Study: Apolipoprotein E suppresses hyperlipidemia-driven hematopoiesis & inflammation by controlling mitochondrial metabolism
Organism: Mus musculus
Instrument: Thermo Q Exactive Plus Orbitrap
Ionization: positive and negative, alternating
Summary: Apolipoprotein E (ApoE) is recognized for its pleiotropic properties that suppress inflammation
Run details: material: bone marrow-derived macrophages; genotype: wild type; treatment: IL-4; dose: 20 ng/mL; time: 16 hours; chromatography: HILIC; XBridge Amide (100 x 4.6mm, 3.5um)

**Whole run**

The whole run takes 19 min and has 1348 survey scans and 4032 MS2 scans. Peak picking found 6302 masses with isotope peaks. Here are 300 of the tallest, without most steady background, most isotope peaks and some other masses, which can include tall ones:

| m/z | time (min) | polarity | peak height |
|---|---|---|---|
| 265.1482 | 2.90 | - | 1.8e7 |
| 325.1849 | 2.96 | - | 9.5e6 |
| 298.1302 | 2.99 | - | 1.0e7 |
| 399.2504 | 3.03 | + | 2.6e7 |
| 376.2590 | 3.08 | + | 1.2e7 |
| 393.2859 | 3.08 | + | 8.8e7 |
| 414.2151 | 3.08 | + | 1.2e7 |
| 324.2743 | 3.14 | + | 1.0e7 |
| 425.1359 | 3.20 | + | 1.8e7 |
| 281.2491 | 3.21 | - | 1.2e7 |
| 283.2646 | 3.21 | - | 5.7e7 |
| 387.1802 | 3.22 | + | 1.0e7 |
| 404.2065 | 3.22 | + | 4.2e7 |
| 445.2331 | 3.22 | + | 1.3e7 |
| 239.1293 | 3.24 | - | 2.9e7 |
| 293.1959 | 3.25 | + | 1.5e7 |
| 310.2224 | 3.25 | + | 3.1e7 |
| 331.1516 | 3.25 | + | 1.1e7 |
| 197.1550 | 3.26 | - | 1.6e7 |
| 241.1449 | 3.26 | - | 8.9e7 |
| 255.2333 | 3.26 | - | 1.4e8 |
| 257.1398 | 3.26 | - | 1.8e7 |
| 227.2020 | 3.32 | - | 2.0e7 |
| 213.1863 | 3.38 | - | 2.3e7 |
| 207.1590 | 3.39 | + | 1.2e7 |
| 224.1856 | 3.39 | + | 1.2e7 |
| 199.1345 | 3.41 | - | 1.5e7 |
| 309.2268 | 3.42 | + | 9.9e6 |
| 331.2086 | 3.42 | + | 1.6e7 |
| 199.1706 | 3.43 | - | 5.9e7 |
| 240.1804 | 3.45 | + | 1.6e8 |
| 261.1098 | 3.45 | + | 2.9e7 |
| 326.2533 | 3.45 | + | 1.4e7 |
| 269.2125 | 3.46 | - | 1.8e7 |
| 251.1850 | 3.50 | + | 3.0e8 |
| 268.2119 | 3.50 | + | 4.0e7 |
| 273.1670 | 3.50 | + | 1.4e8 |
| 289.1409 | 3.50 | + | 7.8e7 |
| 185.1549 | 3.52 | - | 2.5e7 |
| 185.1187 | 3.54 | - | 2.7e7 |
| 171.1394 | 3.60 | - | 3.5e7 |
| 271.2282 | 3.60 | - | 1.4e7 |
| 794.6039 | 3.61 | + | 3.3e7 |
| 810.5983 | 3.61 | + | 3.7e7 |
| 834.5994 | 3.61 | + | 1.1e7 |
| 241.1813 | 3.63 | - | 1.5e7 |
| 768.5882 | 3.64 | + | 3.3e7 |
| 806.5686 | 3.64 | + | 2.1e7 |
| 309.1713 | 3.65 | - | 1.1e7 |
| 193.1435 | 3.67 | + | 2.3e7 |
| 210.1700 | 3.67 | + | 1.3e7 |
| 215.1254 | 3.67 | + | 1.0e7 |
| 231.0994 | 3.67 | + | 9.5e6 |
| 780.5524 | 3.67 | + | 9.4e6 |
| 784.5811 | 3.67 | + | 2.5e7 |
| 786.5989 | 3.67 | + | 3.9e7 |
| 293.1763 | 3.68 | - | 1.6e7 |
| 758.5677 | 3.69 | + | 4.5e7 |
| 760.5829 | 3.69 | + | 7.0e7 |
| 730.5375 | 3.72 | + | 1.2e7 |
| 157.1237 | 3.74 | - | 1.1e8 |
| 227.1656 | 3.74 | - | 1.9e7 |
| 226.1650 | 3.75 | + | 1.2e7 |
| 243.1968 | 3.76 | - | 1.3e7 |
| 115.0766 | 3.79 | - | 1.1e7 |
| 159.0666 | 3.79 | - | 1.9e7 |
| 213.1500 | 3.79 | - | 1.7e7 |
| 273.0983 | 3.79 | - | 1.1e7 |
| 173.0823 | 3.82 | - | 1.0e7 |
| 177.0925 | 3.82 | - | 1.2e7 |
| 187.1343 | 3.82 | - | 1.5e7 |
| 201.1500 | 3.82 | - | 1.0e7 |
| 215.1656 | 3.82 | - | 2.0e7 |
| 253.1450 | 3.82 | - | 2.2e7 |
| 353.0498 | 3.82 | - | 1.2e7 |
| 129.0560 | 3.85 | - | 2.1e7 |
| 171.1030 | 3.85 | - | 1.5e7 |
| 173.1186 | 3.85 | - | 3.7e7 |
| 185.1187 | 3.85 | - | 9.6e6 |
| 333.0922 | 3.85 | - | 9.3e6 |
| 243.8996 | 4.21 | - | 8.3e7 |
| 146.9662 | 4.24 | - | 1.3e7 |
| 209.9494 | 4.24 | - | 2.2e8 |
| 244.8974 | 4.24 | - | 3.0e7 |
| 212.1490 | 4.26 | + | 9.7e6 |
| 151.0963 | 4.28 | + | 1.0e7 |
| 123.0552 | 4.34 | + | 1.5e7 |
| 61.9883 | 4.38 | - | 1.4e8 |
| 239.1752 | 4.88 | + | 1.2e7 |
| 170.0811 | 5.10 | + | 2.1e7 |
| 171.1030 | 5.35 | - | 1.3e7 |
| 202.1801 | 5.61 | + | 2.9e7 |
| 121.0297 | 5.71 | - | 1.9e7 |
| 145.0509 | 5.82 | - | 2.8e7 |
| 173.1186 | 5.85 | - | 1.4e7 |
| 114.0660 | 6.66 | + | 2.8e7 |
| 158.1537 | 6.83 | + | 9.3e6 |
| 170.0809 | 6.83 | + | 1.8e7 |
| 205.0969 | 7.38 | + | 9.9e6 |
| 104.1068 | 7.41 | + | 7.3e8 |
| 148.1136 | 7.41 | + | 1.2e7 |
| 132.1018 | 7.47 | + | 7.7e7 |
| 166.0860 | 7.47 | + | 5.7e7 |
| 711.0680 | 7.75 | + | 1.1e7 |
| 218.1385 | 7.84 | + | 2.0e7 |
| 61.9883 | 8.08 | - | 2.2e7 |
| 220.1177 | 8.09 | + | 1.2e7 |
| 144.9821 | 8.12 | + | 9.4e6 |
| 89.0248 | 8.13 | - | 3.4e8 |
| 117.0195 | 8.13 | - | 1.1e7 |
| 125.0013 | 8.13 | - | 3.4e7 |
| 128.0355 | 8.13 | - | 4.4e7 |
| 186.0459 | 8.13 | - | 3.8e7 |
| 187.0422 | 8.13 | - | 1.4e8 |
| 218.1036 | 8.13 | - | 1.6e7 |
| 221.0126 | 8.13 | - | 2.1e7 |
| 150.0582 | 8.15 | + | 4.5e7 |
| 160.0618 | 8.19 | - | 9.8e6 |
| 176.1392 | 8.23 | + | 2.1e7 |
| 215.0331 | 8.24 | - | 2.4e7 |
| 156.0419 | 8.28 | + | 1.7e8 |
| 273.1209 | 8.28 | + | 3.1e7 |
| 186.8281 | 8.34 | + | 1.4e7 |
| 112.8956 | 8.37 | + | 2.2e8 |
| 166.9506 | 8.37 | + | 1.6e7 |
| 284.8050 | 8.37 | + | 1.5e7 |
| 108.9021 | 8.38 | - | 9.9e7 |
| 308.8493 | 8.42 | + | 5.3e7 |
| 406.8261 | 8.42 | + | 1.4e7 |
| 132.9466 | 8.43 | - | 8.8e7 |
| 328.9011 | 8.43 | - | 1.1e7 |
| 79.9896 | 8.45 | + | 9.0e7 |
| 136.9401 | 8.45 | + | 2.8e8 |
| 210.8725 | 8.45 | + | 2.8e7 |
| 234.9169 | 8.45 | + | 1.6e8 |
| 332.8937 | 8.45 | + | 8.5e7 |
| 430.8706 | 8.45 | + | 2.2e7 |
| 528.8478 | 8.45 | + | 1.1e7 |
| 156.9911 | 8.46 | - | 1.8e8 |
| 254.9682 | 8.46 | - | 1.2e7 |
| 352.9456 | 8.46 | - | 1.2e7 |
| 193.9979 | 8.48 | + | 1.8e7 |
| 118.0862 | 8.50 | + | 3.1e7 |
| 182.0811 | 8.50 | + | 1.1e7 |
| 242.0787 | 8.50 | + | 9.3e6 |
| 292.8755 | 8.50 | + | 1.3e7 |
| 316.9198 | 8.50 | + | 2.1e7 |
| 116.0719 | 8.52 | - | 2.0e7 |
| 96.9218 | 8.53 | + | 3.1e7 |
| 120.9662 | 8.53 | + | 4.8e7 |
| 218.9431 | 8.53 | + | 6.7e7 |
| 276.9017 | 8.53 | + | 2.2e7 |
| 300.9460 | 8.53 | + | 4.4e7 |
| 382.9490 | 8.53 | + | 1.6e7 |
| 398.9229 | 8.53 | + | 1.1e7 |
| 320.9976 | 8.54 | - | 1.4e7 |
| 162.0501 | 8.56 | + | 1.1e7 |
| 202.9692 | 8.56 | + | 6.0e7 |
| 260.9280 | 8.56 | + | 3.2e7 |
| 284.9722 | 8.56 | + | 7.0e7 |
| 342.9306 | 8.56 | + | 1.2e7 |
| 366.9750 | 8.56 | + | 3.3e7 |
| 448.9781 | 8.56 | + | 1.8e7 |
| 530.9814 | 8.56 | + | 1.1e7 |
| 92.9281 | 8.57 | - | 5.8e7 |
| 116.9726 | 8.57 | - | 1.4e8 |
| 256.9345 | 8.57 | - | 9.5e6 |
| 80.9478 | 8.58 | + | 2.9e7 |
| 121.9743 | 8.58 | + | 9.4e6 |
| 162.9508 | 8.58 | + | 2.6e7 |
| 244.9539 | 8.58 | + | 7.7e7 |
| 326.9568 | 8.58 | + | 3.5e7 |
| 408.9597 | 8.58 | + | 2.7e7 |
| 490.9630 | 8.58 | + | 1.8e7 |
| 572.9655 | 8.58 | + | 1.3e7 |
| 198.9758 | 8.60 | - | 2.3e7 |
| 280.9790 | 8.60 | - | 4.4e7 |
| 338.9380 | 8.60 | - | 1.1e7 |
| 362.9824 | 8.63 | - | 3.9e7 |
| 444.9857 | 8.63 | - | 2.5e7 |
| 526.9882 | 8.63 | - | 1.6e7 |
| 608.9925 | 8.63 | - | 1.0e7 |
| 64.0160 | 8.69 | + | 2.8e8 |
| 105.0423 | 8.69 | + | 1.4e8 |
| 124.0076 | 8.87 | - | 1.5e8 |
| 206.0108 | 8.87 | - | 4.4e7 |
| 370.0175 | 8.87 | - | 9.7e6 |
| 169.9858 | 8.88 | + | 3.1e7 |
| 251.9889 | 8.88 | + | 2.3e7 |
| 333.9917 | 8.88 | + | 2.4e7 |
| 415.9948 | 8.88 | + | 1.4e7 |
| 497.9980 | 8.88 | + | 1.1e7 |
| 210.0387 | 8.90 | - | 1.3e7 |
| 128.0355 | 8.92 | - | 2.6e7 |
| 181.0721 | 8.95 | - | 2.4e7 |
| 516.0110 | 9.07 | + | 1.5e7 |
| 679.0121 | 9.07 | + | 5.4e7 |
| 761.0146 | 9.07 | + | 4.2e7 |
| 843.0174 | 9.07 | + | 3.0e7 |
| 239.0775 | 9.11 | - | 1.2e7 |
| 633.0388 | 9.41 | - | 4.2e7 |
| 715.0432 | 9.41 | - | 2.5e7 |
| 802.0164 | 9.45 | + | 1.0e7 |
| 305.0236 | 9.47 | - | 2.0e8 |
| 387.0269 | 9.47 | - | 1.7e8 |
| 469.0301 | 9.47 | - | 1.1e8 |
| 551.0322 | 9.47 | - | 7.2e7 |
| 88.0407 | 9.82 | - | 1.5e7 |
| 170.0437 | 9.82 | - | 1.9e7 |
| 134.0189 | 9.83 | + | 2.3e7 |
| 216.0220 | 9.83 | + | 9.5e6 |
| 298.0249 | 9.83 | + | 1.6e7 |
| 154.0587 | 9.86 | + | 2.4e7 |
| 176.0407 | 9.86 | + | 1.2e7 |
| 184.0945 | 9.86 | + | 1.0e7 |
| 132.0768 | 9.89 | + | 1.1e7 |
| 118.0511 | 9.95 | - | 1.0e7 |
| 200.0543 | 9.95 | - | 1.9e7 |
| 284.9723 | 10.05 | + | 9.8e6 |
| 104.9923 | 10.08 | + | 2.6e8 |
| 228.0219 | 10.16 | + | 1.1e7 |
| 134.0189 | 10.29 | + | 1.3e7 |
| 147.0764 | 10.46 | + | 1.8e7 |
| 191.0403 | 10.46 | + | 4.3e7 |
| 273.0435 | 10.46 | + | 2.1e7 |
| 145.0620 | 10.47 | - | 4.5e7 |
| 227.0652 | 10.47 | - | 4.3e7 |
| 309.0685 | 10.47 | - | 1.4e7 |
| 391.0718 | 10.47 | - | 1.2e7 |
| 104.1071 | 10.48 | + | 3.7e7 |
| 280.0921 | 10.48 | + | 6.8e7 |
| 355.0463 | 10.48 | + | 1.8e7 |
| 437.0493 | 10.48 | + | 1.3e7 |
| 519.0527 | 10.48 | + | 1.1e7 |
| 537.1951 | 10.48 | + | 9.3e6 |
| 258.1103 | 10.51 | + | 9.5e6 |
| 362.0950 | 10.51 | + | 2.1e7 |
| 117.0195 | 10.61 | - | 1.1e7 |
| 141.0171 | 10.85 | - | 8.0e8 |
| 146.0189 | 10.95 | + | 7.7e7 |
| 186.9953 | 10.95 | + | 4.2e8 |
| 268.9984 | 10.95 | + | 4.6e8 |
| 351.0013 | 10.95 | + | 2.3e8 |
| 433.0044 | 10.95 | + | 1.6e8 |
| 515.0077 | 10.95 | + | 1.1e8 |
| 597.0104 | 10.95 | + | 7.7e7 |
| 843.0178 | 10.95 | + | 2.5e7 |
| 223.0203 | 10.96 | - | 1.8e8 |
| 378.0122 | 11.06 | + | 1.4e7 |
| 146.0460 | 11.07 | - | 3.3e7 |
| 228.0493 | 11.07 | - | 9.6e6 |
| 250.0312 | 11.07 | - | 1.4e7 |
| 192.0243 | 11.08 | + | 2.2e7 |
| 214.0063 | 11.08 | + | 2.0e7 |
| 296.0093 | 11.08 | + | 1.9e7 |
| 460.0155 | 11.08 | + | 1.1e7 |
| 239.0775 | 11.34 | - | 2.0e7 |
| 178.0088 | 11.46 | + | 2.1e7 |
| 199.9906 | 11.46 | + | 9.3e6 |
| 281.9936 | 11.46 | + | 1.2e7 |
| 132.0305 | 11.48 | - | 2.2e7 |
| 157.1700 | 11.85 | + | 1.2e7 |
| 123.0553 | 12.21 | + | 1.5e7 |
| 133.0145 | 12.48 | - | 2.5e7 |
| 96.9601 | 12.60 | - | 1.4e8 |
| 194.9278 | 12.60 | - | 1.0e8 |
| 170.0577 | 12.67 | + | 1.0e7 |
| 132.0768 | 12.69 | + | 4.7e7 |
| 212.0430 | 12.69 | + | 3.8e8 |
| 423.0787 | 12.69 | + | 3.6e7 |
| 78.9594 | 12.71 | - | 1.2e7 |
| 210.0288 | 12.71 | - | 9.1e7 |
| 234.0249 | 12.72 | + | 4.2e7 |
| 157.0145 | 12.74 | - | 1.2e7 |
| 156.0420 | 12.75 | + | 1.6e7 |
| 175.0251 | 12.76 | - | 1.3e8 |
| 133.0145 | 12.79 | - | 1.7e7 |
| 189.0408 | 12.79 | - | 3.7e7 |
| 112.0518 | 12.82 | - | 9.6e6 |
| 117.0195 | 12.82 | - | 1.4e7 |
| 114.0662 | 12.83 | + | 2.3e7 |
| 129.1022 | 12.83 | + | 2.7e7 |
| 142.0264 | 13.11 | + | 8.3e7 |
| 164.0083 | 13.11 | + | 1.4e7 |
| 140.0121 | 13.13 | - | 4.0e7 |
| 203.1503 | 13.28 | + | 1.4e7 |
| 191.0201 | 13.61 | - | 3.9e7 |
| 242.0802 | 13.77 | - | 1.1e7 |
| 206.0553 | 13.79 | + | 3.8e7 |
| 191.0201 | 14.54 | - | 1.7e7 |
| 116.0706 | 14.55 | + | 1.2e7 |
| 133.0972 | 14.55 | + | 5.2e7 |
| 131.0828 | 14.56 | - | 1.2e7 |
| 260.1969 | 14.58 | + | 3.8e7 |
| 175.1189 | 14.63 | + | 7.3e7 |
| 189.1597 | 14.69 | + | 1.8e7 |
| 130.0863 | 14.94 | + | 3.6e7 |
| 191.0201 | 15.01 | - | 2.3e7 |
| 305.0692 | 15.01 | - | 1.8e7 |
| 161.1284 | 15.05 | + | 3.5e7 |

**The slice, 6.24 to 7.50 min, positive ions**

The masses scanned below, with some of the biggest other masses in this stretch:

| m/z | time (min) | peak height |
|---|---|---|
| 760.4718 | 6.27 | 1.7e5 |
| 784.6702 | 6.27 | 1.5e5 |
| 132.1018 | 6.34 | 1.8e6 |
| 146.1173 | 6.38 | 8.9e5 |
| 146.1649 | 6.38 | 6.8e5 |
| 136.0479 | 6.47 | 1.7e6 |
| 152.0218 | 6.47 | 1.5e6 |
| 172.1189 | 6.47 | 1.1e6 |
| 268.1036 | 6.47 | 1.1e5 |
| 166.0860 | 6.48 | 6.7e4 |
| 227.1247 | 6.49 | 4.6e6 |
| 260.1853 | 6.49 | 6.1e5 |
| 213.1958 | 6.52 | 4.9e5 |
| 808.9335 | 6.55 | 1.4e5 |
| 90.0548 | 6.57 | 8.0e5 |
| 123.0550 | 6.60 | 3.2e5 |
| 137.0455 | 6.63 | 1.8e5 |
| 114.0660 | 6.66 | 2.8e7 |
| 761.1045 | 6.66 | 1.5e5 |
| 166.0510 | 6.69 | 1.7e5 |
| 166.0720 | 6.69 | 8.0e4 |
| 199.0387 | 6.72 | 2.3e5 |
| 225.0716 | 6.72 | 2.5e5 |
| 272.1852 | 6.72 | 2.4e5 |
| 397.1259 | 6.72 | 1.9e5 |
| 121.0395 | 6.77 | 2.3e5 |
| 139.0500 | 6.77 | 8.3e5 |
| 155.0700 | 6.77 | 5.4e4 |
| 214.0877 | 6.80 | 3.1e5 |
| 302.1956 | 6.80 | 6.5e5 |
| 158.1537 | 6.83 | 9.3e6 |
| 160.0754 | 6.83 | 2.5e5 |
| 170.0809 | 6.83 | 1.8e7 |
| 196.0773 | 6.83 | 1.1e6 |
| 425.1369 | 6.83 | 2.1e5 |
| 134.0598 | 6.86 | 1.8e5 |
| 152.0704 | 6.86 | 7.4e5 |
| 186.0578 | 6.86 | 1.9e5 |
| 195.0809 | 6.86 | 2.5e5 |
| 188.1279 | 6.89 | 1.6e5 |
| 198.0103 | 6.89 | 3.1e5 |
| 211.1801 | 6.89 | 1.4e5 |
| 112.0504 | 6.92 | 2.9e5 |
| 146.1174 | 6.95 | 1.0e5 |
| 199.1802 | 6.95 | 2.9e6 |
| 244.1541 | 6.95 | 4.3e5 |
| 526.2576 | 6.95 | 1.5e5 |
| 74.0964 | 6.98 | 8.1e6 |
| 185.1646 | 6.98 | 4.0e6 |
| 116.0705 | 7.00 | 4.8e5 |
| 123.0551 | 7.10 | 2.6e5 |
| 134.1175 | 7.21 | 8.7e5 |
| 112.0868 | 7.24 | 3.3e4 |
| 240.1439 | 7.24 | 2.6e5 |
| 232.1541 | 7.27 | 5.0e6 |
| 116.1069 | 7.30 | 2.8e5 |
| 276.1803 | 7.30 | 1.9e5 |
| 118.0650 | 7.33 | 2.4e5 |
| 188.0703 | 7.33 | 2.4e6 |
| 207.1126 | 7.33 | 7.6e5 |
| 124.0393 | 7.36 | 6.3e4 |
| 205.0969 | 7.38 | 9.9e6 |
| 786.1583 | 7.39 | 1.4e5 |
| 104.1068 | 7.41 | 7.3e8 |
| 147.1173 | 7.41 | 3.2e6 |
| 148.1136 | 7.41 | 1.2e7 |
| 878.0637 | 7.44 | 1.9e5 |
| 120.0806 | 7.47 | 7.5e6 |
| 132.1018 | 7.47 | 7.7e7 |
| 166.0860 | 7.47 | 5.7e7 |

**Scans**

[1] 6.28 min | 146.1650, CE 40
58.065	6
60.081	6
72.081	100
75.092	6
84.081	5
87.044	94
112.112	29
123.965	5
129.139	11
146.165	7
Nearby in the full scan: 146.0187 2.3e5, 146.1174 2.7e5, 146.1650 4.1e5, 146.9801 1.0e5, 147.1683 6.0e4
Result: [M+H]+ of C7H19N3: spermidine, NCCCCNCCCN. Much of the strong signal is not assigned to this ion. The spectrum may be mixed.

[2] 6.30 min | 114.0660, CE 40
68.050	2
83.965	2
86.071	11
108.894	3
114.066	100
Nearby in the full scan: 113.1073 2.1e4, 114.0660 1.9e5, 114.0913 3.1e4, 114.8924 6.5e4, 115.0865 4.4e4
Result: C4H8N3O+; most likely C4H7N3O as [M+H]+. No structure assigned. Estimated probability 0.76.
Peaks:
- 114.066 C4H8N3O+ (precursor)
- 86.071 C3H8N3+
Chance of each structure for C4H7N3O [M+H]+:
- Creatinine, CN1CC(=O)NC1=N: 0.27
- something else: 0.73

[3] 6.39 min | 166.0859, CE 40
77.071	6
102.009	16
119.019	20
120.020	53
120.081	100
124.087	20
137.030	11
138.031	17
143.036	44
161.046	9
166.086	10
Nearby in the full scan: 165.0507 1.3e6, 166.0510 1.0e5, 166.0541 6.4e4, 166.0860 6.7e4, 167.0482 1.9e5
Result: [M+H]+ of C9H11NO2; a weak lead is Phenylalanine, NC(Cc1ccccc1)C(=O)O or something close to it. Estimated probability 0.67. The spectrum may be mixed.
Peaks:
- 166.086 C9H12NO2+ (precursor)
- 120.081 C8H10N+
- 120.020 C7H4O2+•
Chance of each structure for C9H11NO2 [M+H]+:
- Phenylalanine, NC(Cc1ccccc1)C(=O)O: 0.41
- phenyl-Alanine, CC(Nc1ccccc1)C(=O)O: 0.04
- something else: 0.55

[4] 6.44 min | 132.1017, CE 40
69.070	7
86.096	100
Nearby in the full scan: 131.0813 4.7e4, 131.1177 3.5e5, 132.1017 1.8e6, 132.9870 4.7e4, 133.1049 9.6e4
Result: [M+H]+ of C6H13NO2; a weak lead is Isoleucine, CCC(C)C(N)C(=O)O or something close to it. Estimated probability 0.53. Class: Carboxylic acids and derivatives.
Peaks:
- 86.096 C5H12N+
- 69.070 C5H9+
Chance of each structure for C6H13NO2 [M+H]+:
- Isoleucine, CCC(C)C(N)C(=O)O: 0.32
- Leucine, CC(C)CC(N)C(=O)O: 0.09
- Norleucine, CCCCC(N)C(=O)O: 0.03
- something else: 0.56

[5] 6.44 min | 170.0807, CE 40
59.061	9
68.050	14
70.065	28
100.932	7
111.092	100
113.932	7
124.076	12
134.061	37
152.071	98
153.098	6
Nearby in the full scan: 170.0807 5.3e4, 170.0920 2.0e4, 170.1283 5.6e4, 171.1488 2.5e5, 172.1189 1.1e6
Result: Composition C8H12NO3+; not identified further. Estimated probability 1.00. Class: Pyridines and derivatives. The spectrum may be mixed.
Peaks:
- 152.071 C8H10NO2+
- 134.061 C8H8NO+
- 124.076 C7H10NO+
- 70.065 C4H8N+
- 68.050 C4H6N+

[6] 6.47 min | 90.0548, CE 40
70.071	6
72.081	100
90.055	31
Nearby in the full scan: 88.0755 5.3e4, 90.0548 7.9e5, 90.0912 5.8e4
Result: Composition C3H8NO2+; not identified further. A better scan would help confirm this. Much of the strong signal is not assigned to this ion.

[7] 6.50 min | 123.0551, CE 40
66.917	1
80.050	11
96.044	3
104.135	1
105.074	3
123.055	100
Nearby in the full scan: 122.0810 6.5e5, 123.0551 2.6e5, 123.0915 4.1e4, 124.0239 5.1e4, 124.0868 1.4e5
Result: [M+H]+ of C6H6N2O; a weak lead is Nicotinamide, NC(=O)c1cccnc1 or something close to it. Estimated probability 0.53. Class: Pyridines and derivatives.
Peaks:
- 123.055 C6H7N2O+ (precursor)
- 96.044 C5H6NO+
- 80.050 C5H6N+
Chance of each structure for C6H6N2O [M+H]+:
- Nicotinamide, NC(=O)c1cccnc1: 0.45
- Isonicotinamide, NC(=O)c1ccncc1: 0.03
- something else: 0.52

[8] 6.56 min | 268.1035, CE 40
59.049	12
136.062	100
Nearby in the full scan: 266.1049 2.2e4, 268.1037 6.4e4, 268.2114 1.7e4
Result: Ion formula probably C10H14N5O4+. Estimated probability 0.71.
Peaks:
- 136.062 C5H6N5+
- 59.049 C3H7O+
Chance of each structure for C10H13N5O4 [M+H]+:
- 2-(hydroxymethyl)-5-(2-imino-1H-purin-9-yl)oxolane-3,4-diol, N=c1nc2c(c[nH]1)ncn2C1OC(CO)C(O)C1O: 0.09
- Adenosine, Nc1ncnc2c1ncn2C1OC(CO)C(O)C1O: 0.05
- something else: 0.86

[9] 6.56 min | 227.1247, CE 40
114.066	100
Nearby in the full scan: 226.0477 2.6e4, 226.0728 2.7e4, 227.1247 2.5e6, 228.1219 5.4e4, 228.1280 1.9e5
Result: Composition C8H15N6O2+; not identified further. Estimated probability 0.99.
Peaks:
- 114.066 C4H8N3O+

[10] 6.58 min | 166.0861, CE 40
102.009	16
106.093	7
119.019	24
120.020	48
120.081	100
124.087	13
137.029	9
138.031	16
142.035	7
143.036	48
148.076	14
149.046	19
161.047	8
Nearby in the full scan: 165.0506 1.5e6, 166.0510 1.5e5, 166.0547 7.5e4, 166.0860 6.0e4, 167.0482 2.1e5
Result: Neutral losses: CH2O2 to 120.081. Small ions: 124.087 C6H10N3+, 120.081 C8H10N+. No confident formula. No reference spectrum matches. The spectrum may be mixed.

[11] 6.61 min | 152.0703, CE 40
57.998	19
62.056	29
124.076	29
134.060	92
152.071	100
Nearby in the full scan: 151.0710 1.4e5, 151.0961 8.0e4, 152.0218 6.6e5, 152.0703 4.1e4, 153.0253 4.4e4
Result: Comes out with scan 5, and together they fit one molecule, C8H11NO3, as [M+H]+ there and [M+H-H2O]+ here. So this ion is probably C8H10NO2+.
Peaks:
- 152.071 C8H10NO2+ (precursor)
- 134.060 C8H8NO+
- 124.076 C7H10NO+

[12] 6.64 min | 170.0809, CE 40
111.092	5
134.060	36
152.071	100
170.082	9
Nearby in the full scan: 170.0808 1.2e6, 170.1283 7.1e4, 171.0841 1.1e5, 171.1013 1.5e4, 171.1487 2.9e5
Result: [M+H]+ of C8H11NO3; probably pyridoxine, Cc1ncc(CO)c(CO)c1O or a near isomer. Estimated probability 0.85. Class: Pyridines and derivatives.
Peaks:
- 170.082 C8H12NO3+ (precursor)
- 152.071 C8H10NO2+
- 134.060 C8H8NO+
Chance of each structure for C8H11NO3 [M+H]+:
- pyridoxine, Cc1ncc(CO)c(CO)c1O: 0.46
- something else: 0.54

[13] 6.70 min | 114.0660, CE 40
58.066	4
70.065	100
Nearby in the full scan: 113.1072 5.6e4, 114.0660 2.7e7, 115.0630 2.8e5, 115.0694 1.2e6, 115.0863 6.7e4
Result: C4H8N3O+; most likely C4H7N3O as [M+H]+. No structure assigned.

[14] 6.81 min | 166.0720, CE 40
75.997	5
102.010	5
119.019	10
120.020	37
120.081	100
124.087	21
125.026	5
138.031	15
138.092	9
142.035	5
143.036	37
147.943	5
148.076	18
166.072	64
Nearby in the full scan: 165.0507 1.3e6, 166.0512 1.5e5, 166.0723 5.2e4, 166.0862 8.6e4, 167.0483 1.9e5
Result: Small ions: 120.081 C8H10N+. No confident formula. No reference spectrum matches. The spectrum may be mixed.

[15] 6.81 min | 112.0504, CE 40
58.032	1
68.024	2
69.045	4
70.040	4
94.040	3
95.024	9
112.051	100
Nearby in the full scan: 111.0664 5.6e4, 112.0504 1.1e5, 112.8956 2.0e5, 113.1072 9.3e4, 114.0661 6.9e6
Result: [M+H]+ of C4H5N3O, probably Cytosine, N=c1ccnc(O)[nH]1. Estimated probability 0.71.
Peaks:
- 112.051 C4H6N3O+ (precursor)
- 95.024 C4H3N2O+
- 94.040 C4H4N3+
- 69.045 C3H5N2+
Chance of each structure for C4H5N3O [M+H]+:
- Cytosine, N=c1ccnc(O)[nH]1: 0.71
- something else: 0.29

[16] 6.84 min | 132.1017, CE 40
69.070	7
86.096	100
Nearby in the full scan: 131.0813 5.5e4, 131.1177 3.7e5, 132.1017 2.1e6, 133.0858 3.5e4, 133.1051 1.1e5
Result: [M+H]+ of C6H13NO2; a weak lead is Isoleucine, CCC(C)C(N)C(=O)O or something close to it. Estimated probability 0.53. Class: Carboxylic acids and derivatives.
Peaks:
- 86.096 C5H12N+
- 69.070 C5H9+
Chance of each structure for C6H13NO2 [M+H]+:
- Isoleucine, CCC(C)C(N)C(=O)O: 0.32
- Leucine, CC(C)CC(N)C(=O)O: 0.09
- Norleucine, CCCCC(N)C(=O)O: 0.03
- something else: 0.56

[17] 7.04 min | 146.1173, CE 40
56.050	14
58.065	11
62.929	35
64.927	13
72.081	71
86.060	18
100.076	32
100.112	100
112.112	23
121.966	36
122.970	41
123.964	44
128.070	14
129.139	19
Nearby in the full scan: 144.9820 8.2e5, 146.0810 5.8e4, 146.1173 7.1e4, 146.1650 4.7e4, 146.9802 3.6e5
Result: Composition C7H16NO2+; not identified further. Estimated probability 0.94. Class: Carboxylic acids and derivatives.
Peaks:
- 100.112 C6H14N+
- 100.076 C5H10NO+
- 86.060 C4H8NO+
- 72.081 C4H10N+
- 58.065 C3H8N+
- 56.050 C3H6N+

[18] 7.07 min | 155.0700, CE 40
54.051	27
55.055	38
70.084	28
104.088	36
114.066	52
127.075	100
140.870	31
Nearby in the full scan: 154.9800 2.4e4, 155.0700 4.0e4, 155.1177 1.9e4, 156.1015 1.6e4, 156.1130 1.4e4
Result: Ion formula probably C8H11O3+. The spectrum may be mixed.

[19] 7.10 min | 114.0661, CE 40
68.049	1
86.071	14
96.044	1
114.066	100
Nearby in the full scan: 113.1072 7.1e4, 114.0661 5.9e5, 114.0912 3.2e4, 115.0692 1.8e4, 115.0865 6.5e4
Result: C4H8N3O+; most likely C4H7N3O as [M+H]+. No structure assigned. Estimated probability 0.77.
Peaks:
- 114.066 C4H8N3O+ (precursor)
- 86.071 C3H8N3+
Chance of each structure for C4H7N3O [M+H]+:
- Creatinine, CN1CC(=O)NC1=N: 0.27
- something else: 0.73

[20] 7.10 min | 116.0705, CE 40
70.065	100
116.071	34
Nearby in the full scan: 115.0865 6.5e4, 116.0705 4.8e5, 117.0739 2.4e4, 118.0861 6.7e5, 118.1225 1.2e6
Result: [M+H]+ of C5H9NO2; probably Proline, O=C(O)C1CCCN1 or a near isomer. Estimated probability 0.84.
Peaks:
- 116.071 C5H10NO2+ (precursor)
- 70.065 C4H8N+
Chance of each structure for C5H9NO2 [M+H]+:
- Proline, O=C(O)C1CCCN1: 0.49
- something else: 0.51

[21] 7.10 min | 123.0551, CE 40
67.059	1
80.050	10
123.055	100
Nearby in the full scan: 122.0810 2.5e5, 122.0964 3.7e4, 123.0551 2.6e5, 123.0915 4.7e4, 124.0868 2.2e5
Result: C6H7N2O+; most likely C6H6N2O as [M+H]+. No structure assigned. A better scan would help confirm this. Estimated probability 0.80.
Peaks:
- 123.055 C6H7N2O+ (precursor)
- 80.050 C5H6N+
Chance of each structure for C6H6N2O [M+H]+:
- Nicotinamide, NC(=O)c1cccnc1: 0.43
- Isonicotinamide, NC(=O)c1ccncc1: 0.20
- 4H-pyrrolo[1,2-e][1,2,5]oxadiazine, C1=NOc2cccn2C1: 0.05
- something else: 0.32

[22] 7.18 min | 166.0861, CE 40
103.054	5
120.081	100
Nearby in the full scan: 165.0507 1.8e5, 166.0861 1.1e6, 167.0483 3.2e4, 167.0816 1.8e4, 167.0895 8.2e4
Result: [M+H]+ of C9H11NO2, probably Phenylalanine, NC(Cc1ccccc1)C(=O)O. Estimated probability 0.79. Class: Carboxylic acids and derivatives.
Peaks:
- 120.081 C8H10N+ phenylalanine immonium
- 103.054 C8H7+
Chance of each structure for C9H11NO2 [M+H]+:
- Phenylalanine, NC(Cc1ccccc1)C(=O)O: 0.79
- something else: 0.21

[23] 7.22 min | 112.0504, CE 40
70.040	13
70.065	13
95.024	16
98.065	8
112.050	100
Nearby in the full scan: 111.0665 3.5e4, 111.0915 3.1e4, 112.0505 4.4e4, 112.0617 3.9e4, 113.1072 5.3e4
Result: C4H6N3O+; most likely C4H5N3O as [M+H]+. No structure assigned. Estimated probability 0.85. The spectrum may be mixed.
Peaks:
- 112.050 C4H6N3O+ (precursor)
- 95.024 C4H3N2O+
Chance of each structure for C4H5N3O [M+H]+:
- Cytosine, N=c1ccnc(O)[nH]1: 0.27
- N-[amino(cyano)methylidene]acetamide, CC(=O)N=C(N)C#N: 0.09
- something else: 0.64

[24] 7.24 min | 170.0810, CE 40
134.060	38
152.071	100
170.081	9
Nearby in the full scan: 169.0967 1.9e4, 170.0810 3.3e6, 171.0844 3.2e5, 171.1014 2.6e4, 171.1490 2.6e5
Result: [M+H]+ of C8H11NO3; probably pyridoxine, Cc1ncc(CO)c(CO)c1O or a near isomer. Estimated probability 0.85. Class: Pyridines and derivatives.
Peaks:
- 170.081 C8H12NO3+ (precursor)
- 152.071 C8H10NO2+
- 134.060 C8H8NO+
Chance of each structure for C8H11NO3 [M+H]+:
- pyridoxine, Cc1ncc(CO)c(CO)c1O: 0.46
- something else: 0.54

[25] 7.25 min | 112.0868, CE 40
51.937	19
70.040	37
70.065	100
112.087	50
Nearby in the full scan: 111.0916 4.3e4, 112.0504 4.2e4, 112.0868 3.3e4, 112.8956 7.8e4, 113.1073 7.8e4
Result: Composition C5H10N3+; not identified further. Estimated probability 0.98.
Peaks:
- 112.087 C5H10N3+ (precursor)
- 70.065 C4H8N+

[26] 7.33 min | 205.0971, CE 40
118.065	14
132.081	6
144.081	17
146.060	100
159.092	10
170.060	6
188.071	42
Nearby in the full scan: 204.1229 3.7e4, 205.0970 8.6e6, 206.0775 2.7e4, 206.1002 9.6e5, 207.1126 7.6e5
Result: Level 2: Tryptophan | C11H12N2O2 | [M+H]+ | NC(Cc1c[nH]c2ccccc12)C(=O)O.
Peaks:
- 188.071 C11H10NO2+
- 170.060 C11H8NO+
- 159.092 C10H11N2+ tryptophan immonium
- 146.060 C9H8NO+
- 144.081 C10H10N+
- 132.081 C9H10N+ from *Cc1c[nH]c2ccccc12
- 118.065 C8H8N+ from *c1c[nH]c2ccccc12

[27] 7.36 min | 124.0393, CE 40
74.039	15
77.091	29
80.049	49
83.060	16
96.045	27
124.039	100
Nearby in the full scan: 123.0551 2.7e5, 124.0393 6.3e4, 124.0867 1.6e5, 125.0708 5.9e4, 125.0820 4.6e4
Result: [M+H]+ of C6H5NO2; probably nicotinic acid, O=C(O)c1cccnc1 or a near isomer. Estimated probability 0.72. Class: Pyridines and derivatives. The spectrum may be mixed.
Peaks:
- 124.039 C6H6NO2+ (precursor)
- 96.045 C5H6NO+
- 80.049 C5H6N+
Chance of each structure for C6H5NO2 [M+H]+:
- nicotinic acid, O=C(O)c1cccnc1: 0.48
- Isonicotinic acid, O=C(O)c1ccncc1: 0.23
- something else: 0.29

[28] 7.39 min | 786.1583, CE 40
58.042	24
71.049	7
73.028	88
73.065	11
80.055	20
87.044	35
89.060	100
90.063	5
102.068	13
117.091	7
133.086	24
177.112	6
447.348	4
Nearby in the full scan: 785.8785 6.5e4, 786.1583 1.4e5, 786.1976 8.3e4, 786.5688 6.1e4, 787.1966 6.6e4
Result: Small ions: 89.060 C4H9O2+, 87.044 C4H7O2+, 73.028 C3H5O2+, 71.049 C4H7O+. No confident formula. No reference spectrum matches. The spectrum may be mixed.

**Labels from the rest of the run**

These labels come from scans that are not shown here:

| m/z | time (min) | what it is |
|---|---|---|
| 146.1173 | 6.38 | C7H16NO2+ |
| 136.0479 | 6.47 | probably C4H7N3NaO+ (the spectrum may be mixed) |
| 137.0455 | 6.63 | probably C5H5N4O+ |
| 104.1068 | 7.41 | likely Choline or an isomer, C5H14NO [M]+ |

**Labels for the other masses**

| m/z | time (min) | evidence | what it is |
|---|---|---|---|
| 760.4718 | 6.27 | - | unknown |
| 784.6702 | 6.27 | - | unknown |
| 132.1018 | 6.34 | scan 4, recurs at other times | tentatively Isoleucine or an isomer, C6H13NO2 [M+H]+ (perhaps background, or a peak's tail) |
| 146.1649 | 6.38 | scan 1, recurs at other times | likely spermidine, C7H19N3 [M+H]+ (the spectrum may be mixed) (perhaps background, or a peak's tail) |
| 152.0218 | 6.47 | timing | probably [M+K]+ of the molecule that gives 136.0479 (C4H7N3O) |
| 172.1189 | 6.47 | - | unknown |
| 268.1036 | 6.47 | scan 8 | tentatively C10H14N5O4+ |
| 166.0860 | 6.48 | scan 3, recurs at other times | tentatively Phenylalanine or an isomer, C9H11NO2 [M+H]+ (the spectrum may be mixed) (perhaps background, or a peak's tail) |
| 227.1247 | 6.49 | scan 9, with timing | probably [2M+H]+ of the molecule that gives 136.0479 (C4H7N3O) |
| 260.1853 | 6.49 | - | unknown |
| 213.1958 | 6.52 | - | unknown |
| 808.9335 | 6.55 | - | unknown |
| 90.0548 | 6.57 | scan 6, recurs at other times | probably C3H8NO2+ (the spectrum may be mixed) (perhaps background, or a peak's tail) |
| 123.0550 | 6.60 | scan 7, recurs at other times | tentatively Nicotinamide or an isomer, C6H6N2O [M+H]+ (perhaps background, or a peak's tail) |
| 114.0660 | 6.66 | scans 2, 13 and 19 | probably C4H7N3O [M+H]+ |
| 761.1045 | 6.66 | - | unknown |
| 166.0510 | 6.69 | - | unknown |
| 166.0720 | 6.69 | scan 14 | unknown |
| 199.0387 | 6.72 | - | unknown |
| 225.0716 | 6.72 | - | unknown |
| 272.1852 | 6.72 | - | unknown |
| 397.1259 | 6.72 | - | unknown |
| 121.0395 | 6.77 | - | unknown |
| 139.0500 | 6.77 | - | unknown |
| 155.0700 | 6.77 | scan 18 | tentatively C8H11O3+ (the spectrum may be mixed) |
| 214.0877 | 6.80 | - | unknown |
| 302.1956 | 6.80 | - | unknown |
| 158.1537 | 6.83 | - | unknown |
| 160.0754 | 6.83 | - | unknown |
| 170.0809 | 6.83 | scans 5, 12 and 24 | likely pyridoxine or an isomer, C8H11NO3 [M+H]+ |
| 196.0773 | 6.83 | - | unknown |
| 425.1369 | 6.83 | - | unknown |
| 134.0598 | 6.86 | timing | probably [M+H-2H2O]+ of the molecule that gives 170.0809 (likely pyridoxine or an isomer) |
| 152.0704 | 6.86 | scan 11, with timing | probably [M+H-H2O]+ of the molecule that gives 170.0809 (likely pyridoxine or an isomer) |
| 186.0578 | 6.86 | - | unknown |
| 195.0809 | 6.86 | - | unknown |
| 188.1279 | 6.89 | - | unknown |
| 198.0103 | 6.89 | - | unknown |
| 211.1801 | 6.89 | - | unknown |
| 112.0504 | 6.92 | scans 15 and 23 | likely Cytosine, C4H5N3O [M+H]+ |
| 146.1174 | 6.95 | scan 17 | C7H16NO2+ |
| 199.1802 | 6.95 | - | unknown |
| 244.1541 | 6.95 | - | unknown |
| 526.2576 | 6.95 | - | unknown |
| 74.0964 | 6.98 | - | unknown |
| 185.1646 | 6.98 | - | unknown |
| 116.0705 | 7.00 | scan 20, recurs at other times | likely Proline or an isomer, C5H9NO2 [M+H]+ (perhaps background, or a peak's tail) |
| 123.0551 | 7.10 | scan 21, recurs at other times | probably C6H6N2O [M+H]+ (perhaps background, or a peak's tail) |
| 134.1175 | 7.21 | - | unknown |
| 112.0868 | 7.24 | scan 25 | C5H10N3+ |
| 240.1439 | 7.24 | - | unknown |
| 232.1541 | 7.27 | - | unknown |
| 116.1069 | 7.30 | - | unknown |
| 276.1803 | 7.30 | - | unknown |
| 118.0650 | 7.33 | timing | probably an in-source fragment of the molecule that gives 205.0969 (putatively Tryptophan) |
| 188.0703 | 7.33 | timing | probably [M+H-NH3]+ of the molecule that gives 205.0969 (putatively Tryptophan) |
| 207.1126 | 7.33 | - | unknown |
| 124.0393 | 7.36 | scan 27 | likely nicotinic acid or an isomer, C6H5NO2 [M+H]+ (the spectrum may be mixed) |
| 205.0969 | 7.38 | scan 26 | putatively Tryptophan, C11H12N2O2 [M+H]+ |
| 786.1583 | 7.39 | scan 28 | unknown |
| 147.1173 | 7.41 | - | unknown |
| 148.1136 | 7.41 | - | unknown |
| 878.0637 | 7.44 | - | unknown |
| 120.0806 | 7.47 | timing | probably an in-source fragment of the molecule that gives 166.0860 (likely Phenylalanine) |
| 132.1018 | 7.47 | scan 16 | tentatively Isoleucine or an isomer, C6H13NO2 [M+H]+ |
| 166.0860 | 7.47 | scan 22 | likely Phenylalanine, C9H11NO2 [M+H]+ |

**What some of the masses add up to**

- At 6.47 min, 3 masses probably come from one molecule, C4H7N3O: 136.0479 [M+Na]+, 152.0218 [M+K]+ and 227.1247 [2M+H]+.
- At 6.83 min, 3 masses probably come from one molecule, likely pyridoxine or an isomer (C8H11NO3): 170.0809 [M+H]+, 152.0704 [M+H-H2O]+ and 134.0598 [M+H-2H2O]+.
- At 7.38 min, 3 masses probably come from one molecule, putatively Tryptophan (C11H12N2O2): 205.0969 [M+H]+, 188.0703 [M+H-NH3]+ and 118.0650 fragment.
- At 7.47 min, 2 masses probably come from one molecule, likely Phenylalanine (C9H11NO2): 166.0860 [M+H]+ and 120.0806 fragment.